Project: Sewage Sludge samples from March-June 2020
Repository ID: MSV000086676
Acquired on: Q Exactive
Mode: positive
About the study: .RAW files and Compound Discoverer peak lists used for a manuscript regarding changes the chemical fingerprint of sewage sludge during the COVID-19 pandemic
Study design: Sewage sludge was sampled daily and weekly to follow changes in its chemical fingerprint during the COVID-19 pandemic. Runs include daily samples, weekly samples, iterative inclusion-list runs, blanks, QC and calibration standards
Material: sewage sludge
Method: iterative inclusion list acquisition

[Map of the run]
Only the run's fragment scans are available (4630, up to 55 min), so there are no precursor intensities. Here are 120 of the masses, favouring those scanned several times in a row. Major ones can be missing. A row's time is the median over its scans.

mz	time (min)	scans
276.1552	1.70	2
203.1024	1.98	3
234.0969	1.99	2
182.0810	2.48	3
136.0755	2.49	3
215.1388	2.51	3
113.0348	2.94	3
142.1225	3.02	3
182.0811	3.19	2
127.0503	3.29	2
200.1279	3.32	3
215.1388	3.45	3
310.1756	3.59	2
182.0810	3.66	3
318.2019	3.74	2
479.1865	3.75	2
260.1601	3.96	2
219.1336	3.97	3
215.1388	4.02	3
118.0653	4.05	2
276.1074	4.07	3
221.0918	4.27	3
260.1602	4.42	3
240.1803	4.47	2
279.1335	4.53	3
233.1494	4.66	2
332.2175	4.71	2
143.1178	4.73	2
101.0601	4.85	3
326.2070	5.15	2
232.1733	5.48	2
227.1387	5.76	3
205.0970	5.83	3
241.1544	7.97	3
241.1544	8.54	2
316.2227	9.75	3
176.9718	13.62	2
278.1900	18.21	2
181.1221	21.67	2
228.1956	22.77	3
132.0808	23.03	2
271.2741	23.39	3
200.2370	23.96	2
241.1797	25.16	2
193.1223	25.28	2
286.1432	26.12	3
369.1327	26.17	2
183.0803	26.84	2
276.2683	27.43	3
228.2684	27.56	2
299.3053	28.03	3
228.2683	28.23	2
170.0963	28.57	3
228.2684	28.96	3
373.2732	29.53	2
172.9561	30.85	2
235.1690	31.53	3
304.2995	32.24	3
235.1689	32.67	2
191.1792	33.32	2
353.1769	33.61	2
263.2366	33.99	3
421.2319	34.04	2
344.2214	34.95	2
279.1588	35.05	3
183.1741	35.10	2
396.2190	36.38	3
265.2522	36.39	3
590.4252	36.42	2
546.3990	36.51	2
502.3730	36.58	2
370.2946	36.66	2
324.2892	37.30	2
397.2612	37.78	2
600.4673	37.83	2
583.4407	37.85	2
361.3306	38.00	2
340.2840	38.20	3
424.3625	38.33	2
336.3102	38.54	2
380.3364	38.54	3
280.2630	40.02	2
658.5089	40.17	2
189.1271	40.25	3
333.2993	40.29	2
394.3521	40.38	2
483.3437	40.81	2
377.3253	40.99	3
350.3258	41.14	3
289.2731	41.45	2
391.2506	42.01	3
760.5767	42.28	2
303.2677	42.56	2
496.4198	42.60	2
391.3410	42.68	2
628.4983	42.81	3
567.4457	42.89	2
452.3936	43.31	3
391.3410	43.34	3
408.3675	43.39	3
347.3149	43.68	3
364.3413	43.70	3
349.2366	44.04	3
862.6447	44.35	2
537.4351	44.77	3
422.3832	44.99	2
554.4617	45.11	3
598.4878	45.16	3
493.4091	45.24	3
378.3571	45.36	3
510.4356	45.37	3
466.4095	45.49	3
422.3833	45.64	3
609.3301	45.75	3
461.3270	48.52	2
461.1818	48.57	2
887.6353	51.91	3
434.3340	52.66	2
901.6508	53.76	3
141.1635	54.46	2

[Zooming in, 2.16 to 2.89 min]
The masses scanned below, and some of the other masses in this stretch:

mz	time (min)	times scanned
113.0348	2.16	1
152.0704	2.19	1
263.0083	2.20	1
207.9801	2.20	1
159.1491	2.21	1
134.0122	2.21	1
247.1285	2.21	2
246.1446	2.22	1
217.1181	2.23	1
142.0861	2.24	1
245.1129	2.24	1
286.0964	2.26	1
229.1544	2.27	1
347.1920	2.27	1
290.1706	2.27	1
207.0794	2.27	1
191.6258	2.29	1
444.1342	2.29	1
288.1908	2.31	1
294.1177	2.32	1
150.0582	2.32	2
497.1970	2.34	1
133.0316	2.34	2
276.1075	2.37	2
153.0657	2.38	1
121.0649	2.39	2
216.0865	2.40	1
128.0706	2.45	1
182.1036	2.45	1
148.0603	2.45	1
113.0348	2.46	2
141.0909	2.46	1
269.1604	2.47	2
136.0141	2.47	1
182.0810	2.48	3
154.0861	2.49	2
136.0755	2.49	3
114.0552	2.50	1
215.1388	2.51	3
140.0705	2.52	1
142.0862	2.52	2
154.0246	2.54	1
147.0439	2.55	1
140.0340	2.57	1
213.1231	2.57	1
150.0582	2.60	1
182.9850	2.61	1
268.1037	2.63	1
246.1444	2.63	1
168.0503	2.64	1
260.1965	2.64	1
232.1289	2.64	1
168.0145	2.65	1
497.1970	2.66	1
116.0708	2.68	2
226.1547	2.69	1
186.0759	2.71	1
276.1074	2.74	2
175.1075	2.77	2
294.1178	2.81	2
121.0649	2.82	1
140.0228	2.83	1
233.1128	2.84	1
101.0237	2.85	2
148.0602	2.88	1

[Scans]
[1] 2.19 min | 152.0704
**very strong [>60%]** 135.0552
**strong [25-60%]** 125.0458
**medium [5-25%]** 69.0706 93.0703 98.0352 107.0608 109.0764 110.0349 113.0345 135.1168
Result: Tentative composition C8H10NO2+. Some main peaks are unassigned, so the spectrum may be mixed.

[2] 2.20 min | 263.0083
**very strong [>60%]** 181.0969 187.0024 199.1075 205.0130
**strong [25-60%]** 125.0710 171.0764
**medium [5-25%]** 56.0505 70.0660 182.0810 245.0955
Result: No formula scored well. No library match.

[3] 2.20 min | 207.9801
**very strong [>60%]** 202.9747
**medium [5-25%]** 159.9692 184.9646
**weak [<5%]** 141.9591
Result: Reads as inorganic or metal-containing ion. Estimated probability 0.80.

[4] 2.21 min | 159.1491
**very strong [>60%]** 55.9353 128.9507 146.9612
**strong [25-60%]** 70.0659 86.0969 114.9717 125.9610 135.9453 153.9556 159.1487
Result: [M+H]+ of C8H18N2O, probably C3:0 Cadaverine, CCC(=O)NCCCCCN. Some main peaks are unassigned, so the spectrum may be mixed.

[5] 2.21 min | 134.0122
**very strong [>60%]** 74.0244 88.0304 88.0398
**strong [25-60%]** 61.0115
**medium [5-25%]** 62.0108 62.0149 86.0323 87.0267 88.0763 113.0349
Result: No formula scored well. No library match.

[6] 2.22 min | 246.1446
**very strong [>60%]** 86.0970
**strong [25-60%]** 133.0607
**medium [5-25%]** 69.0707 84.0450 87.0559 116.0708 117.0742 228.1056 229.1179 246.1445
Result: C10H20N3O4+; most likely C10H19N3O4 as [M+H]+. No structure assigned. Estimated probability 0.99. Likely class: Carboxylic acids and derivatives.
Chance of each structure for C10H19N3O4 [M+H]+: Ile-Asn, CCC(C)C(N)C(=O)NC(CC(N)=O)C(=O)O: 21%; something else: 79%
Peak formulas, by exact mass: 69.0707 = C5H9+; 84.0450 = C4H6NO+; 86.0970 = C5H12N+; 87.0559 = C3H7N2O+; 116.0708 = C5H10NO2+; 133.0607 = C4H9N2O3+; 229.1179 = C10H17N2O4+ (loss of NH3); 246.1445 = C10H20N3O4+ (precursor)

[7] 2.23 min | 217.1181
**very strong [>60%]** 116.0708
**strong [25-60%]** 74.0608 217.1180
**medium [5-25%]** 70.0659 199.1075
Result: [M+H]+, C9H16N2O4, CC(O)C(N)C(=O)N1CCCC1C(=O)O, H-thr-pro-oh [level 2]. (Organic acids and derivatives > Carboxylic acids and derivatives).
Peak formulas, by exact mass: 70.0659 = C4H8N+ pyrrolinium (proline/pyrrolidine immonium); 74.0608 = C3H8NO+; 116.0708 = C5H10NO2+ (*N1CCCC1C(=O)O); 199.1075 = C9H15N2O3+ (loss of H2O); 217.1180 = C9H17N2O4+ (precursor)

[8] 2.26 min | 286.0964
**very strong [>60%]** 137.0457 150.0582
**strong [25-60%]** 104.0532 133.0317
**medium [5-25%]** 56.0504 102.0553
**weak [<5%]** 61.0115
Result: Tentative composition C10H14N5O5+. The selected precursor is its M+2 isotope peak.

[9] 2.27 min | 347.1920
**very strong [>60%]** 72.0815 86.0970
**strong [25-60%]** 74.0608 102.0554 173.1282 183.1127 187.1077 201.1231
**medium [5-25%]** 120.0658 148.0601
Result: C14H27N4O6+; most likely C14H26N4O6 as [M+H]+. No structure assigned. Estimated probability 0.89.
Peak formulas, by exact mass: 72.0815 = C4H10N+; 74.0608 = C3H8NO+; 86.0970 = C5H12N+; 102.0554 = C4H8NO2+; 120.0658 = C4H10NO3+; 148.0601 = C5H10NO4+; 173.1282 = C8H17N2O2+; 183.1127 = C9H15N2O2+; 187.1077 = C8H15N2O3+; 201.1231 = C9H17N2O3+

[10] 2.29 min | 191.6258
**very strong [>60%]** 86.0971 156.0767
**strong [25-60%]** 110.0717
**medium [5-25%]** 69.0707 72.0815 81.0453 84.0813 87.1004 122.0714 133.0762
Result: No formula scored well. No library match.

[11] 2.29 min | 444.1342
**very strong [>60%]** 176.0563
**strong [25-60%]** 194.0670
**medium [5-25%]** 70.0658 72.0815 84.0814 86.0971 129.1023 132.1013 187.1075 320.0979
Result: Low-mass fragments fit 129.1023 C6H13N2O+, 86.0971 C5H12N+, 84.0814 C5H10N+, 72.0815 C4H10N+. No formula scored well. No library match.

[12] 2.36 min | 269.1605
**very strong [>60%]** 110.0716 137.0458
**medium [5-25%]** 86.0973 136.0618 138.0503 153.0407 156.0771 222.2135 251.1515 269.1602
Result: C12H21N4O3+; most likely C12H20N4O3 as [M+H]+. No structure assigned. Estimated probability 0.97. Likely class: Carboxylic acids and derivatives.
Chance of each structure for C12H20N4O3 [M+H]+: Histidinyl-Isoleucine, CCC(C)C(NC(=O)C(N)Cc1c[nH]cn1)C(=O)O: 12%; Histidinyl-Leucine, CC(C)CC(NC(=O)C(N)Cc1c[nH]cn1)C(=O)O: 10%; something else: 78%
Peak formulas, by exact mass: 86.0973 = C5H12N+; 110.0716 = C5H8N3+; 137.0458 = C5H5N4O+; 153.0407 = C5H5N4O2+; 156.0771 = C6H10N3O2+; 251.1515 = C12H19N4O2+ (loss of H2O); 269.1602 = C12H21N4O3+ (precursor)

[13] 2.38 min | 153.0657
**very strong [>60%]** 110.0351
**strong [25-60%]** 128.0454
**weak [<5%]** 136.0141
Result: Ion formula C7H9N2O2+; adduct and structure open. A better scan would help confirm this.

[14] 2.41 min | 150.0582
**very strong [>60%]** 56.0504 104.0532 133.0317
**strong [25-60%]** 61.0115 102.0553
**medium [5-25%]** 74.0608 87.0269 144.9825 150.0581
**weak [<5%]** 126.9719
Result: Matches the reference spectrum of Methionine. Formula C5H11NO2S, ion [M+H]+, structure C(CC(N)C(=O)O)SC. Compound class: Organic acids and derivatives > Carboxylic acids and derivatives.
Peak formulas, by exact mass: 56.0504 = C3H6N+ (loss of C2H6O2S); 61.0115 = C2H5S+ (loss of C3H7NO2); 74.0608 = C3H8NO+ (loss of C2H4OS); 87.0269 = C4H7S+ (loss of CH5NO2); 102.0553 = C4H8NO2+ (loss of CH4S); 104.0532 = C4H10NS+ (loss of CH2O2); 133.0317 = C5H9O2S+ (loss of NH3); 150.0581 = C5H12NO2S+ (precursor)

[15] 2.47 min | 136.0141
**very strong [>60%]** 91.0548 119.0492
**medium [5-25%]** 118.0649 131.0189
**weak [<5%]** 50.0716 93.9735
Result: No formula scored well. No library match.

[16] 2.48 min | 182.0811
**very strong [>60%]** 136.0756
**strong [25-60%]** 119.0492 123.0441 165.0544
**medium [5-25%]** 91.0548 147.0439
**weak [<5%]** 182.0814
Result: Best structure, with high confidence: Tyrosine, NC(Cc1ccc(O)cc1)C(=O)O (C9H11NO3, [M+H]+). Estimated probability 0.92. Likely class: Carboxylic acids and derivatives.
Chance of each structure for C9H11NO3 [M+H]+: Tyrosine, NC(Cc1ccc(O)cc1)C(=O)O: 92%; something else: 8%
Peak formulas, by exact mass: 91.0548 = C7H7+ benzyl/tropylium; 119.0492 = C8H7O+ (loss of CH5NO2); 123.0441 = C7H7O2+ (loss of C2H5NO); 136.0756 = C8H10NO+ tyrosine immonium; 147.0439 = C9H7O2+ (loss of H2O + NH3); 165.0544 = C9H9O3+ (loss of NH3); 182.0814 = C9H12NO3+ (precursor)

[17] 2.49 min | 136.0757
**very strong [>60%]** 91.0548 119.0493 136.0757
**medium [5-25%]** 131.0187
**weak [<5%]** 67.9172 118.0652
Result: Ion formula C8H10NO+; adduct and structure open. May be an in-source fragment. Estimated probability 1.00.
Peak formulas, by exact mass: 91.0548 = C7H7+ (loss of CH3NO); 118.0652 = C8H8N+ (loss of H2O); 119.0493 = C8H7O+ (loss of NH3); 136.0757 = C8H10NO+ (precursor)

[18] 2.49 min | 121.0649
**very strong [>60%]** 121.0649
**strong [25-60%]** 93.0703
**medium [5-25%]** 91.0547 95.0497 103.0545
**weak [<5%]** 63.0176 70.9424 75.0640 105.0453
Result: Ion formula C8H9O+; adduct and structure open. Estimated probability 1.00.
Peak formulas, by exact mass: 91.0547 = C7H7+ (loss of CH2O); 93.0703 = C7H9+ (loss of CO); 95.0497 = C6H7O+ (loss of C2H2); 103.0545 = C8H7+ (loss of H2O); 121.0649 = C8H9O+ (precursor)

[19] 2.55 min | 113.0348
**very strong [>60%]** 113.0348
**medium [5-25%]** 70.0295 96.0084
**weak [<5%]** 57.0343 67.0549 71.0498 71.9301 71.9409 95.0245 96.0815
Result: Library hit: Uracil; C4H4N2O2; [M+H]+; O=c1cc[nH]c(=O)[nH]1. Belongs to Diazines.
Peak formulas, by exact mass: 70.0295 = C3H4NO+ (loss of HNCO); 95.0245 = C4H3N2O+ (loss of H2O); 96.0084 = C4H2NO2+ (loss of NH3); 113.0348 = C4H5N2O2+ (precursor)

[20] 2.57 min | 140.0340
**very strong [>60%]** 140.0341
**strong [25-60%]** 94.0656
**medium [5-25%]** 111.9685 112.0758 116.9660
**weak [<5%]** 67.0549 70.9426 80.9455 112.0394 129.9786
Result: Tentative composition C6H6NO3+. The call may need more than this one scan.

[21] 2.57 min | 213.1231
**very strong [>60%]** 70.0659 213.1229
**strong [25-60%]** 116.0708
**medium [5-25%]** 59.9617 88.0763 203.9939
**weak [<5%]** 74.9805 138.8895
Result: [M+H]+ of C10H16N2O3; a weak lead is Pro-Pro, O=C(O)C1CCCN1C(=O)C1CCCN1 or something close to it. Estimated probability 0.56. Likely class: Carboxylic acids and derivatives.
Peak formulas, by exact mass: 70.0659 = C4H8N+; 88.0763 = C4H10NO+; 116.0708 = C5H10NO2+ (loss of C5H7NO); 213.1229 = C10H17N2O3+ (precursor)

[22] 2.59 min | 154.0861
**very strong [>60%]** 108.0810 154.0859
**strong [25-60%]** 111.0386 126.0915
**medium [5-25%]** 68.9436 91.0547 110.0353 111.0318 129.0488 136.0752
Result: Ion formula C8H12NO2+; adduct and structure open. Estimated probability 1.00.
Peak formulas, by exact mass: 91.0547 = C7H7+ (loss of CH5NO2); 108.0810 = C7H10N+ (loss of CH2O2); 111.0318 = C5H5NO2+•; 126.0915 = C7H12NO+ (loss of CO); 136.0752 = C8H10NO+ (loss of H2O); 154.0859 = C8H12NO2+ (precursor)

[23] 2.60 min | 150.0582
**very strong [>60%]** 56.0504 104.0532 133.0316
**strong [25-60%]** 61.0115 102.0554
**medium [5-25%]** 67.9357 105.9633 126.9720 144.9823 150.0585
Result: Best structure, with high confidence: Methionine, CSCCC(N)C(=O)O (C5H11NO2S, [M+H]+). Estimated probability 0.95. Likely class: Carboxylic acids and derivatives.
Chance of each structure for C5H11NO2S [M+H]+: Methionine, CSCCC(N)C(=O)O: 95%; something else: 5%
Peak formulas, by exact mass: 56.0504 = C3H6N+ (loss of C2H6O2S); 61.0115 = C2H5S+ (loss of C3H7NO2); 102.0554 = C4H8NO2+ (loss of CH4S); 104.0532 = C4H10NS+ (loss of CH2O2); 133.0316 = C5H9O2S+ (loss of NH3); 150.0585 = C5H12NO2S+ (precursor)

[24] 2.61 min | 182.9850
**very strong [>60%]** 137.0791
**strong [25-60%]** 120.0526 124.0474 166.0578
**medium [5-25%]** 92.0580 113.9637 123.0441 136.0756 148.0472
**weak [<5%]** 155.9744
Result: Reads as inorganic or metal-containing ion. A better scan would help confirm this. Estimated probability 0.78.

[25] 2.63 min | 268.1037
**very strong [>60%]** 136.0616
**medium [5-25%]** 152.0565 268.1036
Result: [M+H]+ of C10H13N5O4; best candidate, uncertain: Adenosine, Nc1ncnc2c1ncn2C1OC(CO)C(O)C1O. Estimated probability 0.65.
Chance of each structure for C10H13N5O4 [M+H]+: Adenosine, Nc1ncnc2c1ncn2C1OC(CO)C(O)C1O: 65%; something else: 35%
Peak formulas, by exact mass: 136.0616 = C5H6N5+; 152.0565 = C5H6N5O+; 268.1036 = C10H14N5O4+ (precursor)

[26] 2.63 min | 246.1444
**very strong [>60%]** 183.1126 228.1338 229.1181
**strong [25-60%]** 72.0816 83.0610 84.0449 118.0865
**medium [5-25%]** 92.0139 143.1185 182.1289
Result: C10H20N3O4+; most likely C10H19N3O4 as [M+H]+. No structure assigned. Estimated probability 0.99. Likely class: Carboxylic acids and derivatives.
Chance of each structure for C10H19N3O4 [M+H]+: Glutaminyl-Valine, CC(C)C(NC(=O)C(N)CCC(N)=O)C(=O)O: 45%; something else: 55%
Peak formulas, by exact mass: 72.0816 = C4H10N+; 83.0610 = C4H7N2+; 84.0449 = C4H6NO+; 118.0865 = C5H12NO2+; 143.1185 = C7H15N2O+; 182.1289 = C9H16N3O+ (loss of CH2O2 + H2O); 183.1126 = C9H15N2O2+ (loss of CH5NO2); 229.1181 = C10H17N2O4+ (loss of NH3)

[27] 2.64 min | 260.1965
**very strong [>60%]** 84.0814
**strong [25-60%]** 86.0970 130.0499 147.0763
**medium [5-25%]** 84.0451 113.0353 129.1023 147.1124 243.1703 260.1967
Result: C12H26N3O3+; most likely C12H25N3O3 as [M+H]+. No structure assigned. Estimated probability 1.00. Likely class: Carboxylic acids and derivatives.
Chance of each structure for C12H25N3O3 [M+H]+: Lysyl-Isoleucine, CCC(C)C(NC(=O)C(N)CCCCN)C(=O)O: 9%; isoleucyl-lysine, CCC(C)C(N)C(=O)NC(CCCCN)C(=O)O: 5%; H-Lys-Leu-OH, CC(C)CC(NC(=O)C(N)CCCCN)C(=O)O: 5%; 6-amino-2-(2-aminohexanoylamino)hexanoic acid, CCCCC(N)C(=O)NC(CCCCN)C(=O)O: 3%; something else: 78%
Peak formulas, by exact mass: 84.0451 = C4H6NO+; 84.0814 = C5H10N+; 86.0970 = C5H12N+; 113.0353 = C4H5N2O2+; 129.1023 = C6H13N2O+; 130.0499 = C5H8NO3+; 147.0763 = C5H11N2O3+; 147.1124 = C6H15N2O2+; 243.1703 = C12H23N2O3+ (loss of NH3); 260.1967 = C12H26N3O3+ (precursor)

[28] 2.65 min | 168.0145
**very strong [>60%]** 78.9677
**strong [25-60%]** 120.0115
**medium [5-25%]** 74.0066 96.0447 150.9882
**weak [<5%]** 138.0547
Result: [M+H]+ of C4H9NO2S2, probably S-Methylthiocysteine, CSSCC(N)C(=O)O. Estimated probability 0.74. Likely class: Carboxylic acids and derivatives.
Chance of each structure for C4H9NO2S2 [M+H]+: S-Methylthiocysteine, CSSCC(N)C(=O)O: 74%; something else: 26%
Peak formulas, by exact mass: 74.0066 = C2H4NS+ (loss of C2H6O2S); 78.9677 = CH3S2+ (loss of C3H7NO2); 120.0115 = C3H6NO2S+ (loss of CH4S); 150.9882 = C4H7O2S2+ (loss of NH3)

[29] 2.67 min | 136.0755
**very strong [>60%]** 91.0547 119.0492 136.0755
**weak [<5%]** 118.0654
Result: Ion formula C8H10NO+; adduct and structure open. May be an in-source fragment. Estimated probability 1.00.
Peak formulas, by exact mass: 91.0547 = C7H7+ (loss of CH3NO); 118.0654 = C8H8N+ (loss of H2O); 119.0492 = C8H7O+ (loss of NH3); 136.0755 = C8H10NO+ (precursor)

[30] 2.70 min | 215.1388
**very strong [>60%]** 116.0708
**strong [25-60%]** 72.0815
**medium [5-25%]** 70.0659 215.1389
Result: Likely Valylproline, CC(C)C(N)C(=O)N1CCCC1C(=O)O or a close isomer (C10H18N2O3, [M+H]+). Estimated probability 0.77. Likely class: Carboxylic acids and derivatives.
Peak formulas, by exact mass: 70.0659 = C4H8N+; 72.0815 = C4H10N+; 116.0708 = C5H10NO2+ (loss of C5H9NO); 215.1389 = C10H19N2O3+ (precursor)

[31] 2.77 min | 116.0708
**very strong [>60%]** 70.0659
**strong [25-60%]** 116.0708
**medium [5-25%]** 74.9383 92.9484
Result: Best structure, with high confidence: Proline, O=C(O)C1CCCN1 (C5H9NO2, [M+H]+). Estimated probability 0.96. Likely class: Carboxylic acids and derivatives.
Chance of each structure for C5H9NO2 [M+H]+: Proline, O=C(O)C1CCCN1: 96%; something else: 4%
Peak formulas, by exact mass: 70.0659 = C4H8N+ pyrrolinium (proline/pyrrolidine immonium); 116.0708 = C5H10NO2+ (precursor)

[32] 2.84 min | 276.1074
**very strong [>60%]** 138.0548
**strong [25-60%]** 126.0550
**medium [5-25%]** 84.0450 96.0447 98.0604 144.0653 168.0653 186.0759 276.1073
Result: Likely N-Acetylmuramic Acid, CC(=O)NC1C(O)OC(CO)C(O)C1OC(C)C(=O)O or a close isomer (C11H19NO8, [M+H-H2O]+). Estimated probability 0.82. Likely class: Organooxygen compounds.
Chance of each structure: N-Acetylmuramic Acid, CC(=O)NC1C(O)OC(CO)C(O)C1OC(C)C(=O)O as [M+H-H2O]+: 46%; CC(O)=NC1C2OCC(O2)C(O)C1OC(C)C(=O)O as [M+H]+: 13%; something else: 41%
Peak formulas, by exact mass: 84.0450 = C4H6NO+; 96.0447 = C5H6NO+; 98.0604 = C5H8NO+; 126.0550 = C6H8NO2+; 138.0548 = C7H8NO2+; 144.0653 = C6H10NO3+; 168.0653 = C8H10NO3+; 186.0759 = C8H12NO4+ (loss of C3H6O3); 276.1073 = C11H18NO7+ (precursor)

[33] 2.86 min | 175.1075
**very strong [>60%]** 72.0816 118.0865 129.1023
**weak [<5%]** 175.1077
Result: [M+H]+, C7H14N2O3, CC(C)C(N=C(O)CN)C(=O)O, Gly-Val [level 2] The isomer CC(CC(N)=O)NC(C)C(=O)O fits about as well. (Carboxylic acids and derivatives).
Peak formulas, by exact mass: 72.0816 = C4H10N+; 118.0865 = C5H12NO2+ (loss of C2H3NO); 129.1023 = C6H13N2O+ (loss of CH2O2); 175.1077 = C7H15N2O3+ (precursor)

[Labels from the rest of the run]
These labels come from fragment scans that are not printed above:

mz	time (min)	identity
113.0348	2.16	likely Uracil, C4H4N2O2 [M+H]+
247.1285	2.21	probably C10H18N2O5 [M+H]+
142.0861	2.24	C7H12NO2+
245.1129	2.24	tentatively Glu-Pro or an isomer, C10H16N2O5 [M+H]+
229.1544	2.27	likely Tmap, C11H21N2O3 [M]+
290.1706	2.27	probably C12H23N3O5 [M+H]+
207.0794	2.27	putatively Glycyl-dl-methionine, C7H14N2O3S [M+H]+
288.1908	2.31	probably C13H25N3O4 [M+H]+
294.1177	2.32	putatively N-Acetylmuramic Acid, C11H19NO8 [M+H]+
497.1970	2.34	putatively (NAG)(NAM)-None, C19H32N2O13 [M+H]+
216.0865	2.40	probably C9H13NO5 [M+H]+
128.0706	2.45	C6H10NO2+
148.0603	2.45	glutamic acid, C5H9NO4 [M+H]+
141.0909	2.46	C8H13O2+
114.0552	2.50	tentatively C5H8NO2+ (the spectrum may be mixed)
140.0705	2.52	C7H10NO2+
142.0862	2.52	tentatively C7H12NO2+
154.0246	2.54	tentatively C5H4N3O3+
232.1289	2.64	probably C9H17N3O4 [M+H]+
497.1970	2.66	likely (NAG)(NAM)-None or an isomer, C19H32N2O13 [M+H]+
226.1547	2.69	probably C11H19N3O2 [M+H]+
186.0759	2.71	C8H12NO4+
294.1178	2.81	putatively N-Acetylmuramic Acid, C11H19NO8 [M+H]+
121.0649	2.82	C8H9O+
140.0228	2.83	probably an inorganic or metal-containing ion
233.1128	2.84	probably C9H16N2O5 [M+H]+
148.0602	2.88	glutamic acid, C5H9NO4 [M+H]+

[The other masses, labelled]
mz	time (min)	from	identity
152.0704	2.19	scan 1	tentatively C8H10NO2+ (the spectrum may be mixed)
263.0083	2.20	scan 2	unknown
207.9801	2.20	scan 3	probably an inorganic or metal-containing ion
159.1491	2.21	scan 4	likely C3:0 Cadaverine, C8H18N2O [M+H]+ (the spectrum may be mixed)
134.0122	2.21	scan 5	unknown
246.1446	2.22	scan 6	probably C10H19N3O4 [M+H]+
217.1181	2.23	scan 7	putatively H-thr-pro-oh, C9H16N2O4 [M+H]+
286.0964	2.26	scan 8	perhaps an isotope peak of C10H14N5O5+
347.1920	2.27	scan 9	probably C14H26N4O6 [M+H]+
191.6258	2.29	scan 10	unknown
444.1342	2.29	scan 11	unknown
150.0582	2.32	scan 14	putatively Methionine, C5H11NO2S [M+H]+
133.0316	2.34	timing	probably [M+H-NH3]+ of the molecule that gives 150.0582 (putatively Methionine)
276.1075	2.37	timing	probably [M+H-H2O]+ of the molecule that gives 294.1177 (putatively N-Acetylmuramic Acid)
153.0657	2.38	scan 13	probably C7H9N2O2+
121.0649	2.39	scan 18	C8H9O+
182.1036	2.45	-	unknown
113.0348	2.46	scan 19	putatively Uracil, C4H4N2O2 [M+H]+
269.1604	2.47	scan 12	probably C12H20N4O3 [M+H]+
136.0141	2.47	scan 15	unknown
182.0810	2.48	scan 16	Tyrosine, C9H11NO3 [M+H]+
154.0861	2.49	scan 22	C8H12NO2+
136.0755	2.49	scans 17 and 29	C8H10NO+
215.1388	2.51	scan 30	likely Valylproline or an isomer, C10H18N2O3 [M+H]+
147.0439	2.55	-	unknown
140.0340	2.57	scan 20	tentatively C6H6NO3+
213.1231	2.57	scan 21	tentatively Pro-Pro or an isomer, C10H16N2O3 [M+H]+
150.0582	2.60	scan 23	Methionine, C5H11NO2S [M+H]+
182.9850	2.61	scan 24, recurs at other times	probably an inorganic or metal-containing ion (perhaps background, or a peak's tail)
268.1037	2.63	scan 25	tentatively Adenosine, C10H13N5O4 [M+H]+
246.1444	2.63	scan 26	probably C10H19N3O4 [M+H]+
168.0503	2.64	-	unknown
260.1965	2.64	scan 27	probably C12H25N3O3 [M+H]+
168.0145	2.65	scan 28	likely S-Methylthiocysteine, C4H9NO2S2 [M+H]+
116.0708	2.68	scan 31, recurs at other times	Proline, C5H9NO2 [M+H]+ (perhaps background, or a peak's tail)
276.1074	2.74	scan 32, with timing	probably [M+H-H2O]+ of the molecule that gives 294.1178 (putatively N-Acetylmuramic Acid)
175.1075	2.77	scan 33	putatively Gly-Val or an isomer, C7H14N2O3 [M+H]+
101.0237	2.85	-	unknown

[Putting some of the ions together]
- At 2.32 min, 2 masses probably come from one molecule, putatively N-Acetylmuramic Acid (C11H19NO8): 294.1177 [M+H]+ and 276.1075 [M+H-H2O]+.
- At 2.32 min, 2 masses probably come from one molecule, putatively Methionine (C5H11NO2S): 150.0582 [M+H]+ and 133.0316 [M+H-NH3]+.
- At 2.81 min, 2 masses probably come from one molecule, putatively N-Acetylmuramic Acid (C11H19NO8): 294.1178 [M+H]+ and 276.1074 [M+H-H2O]+.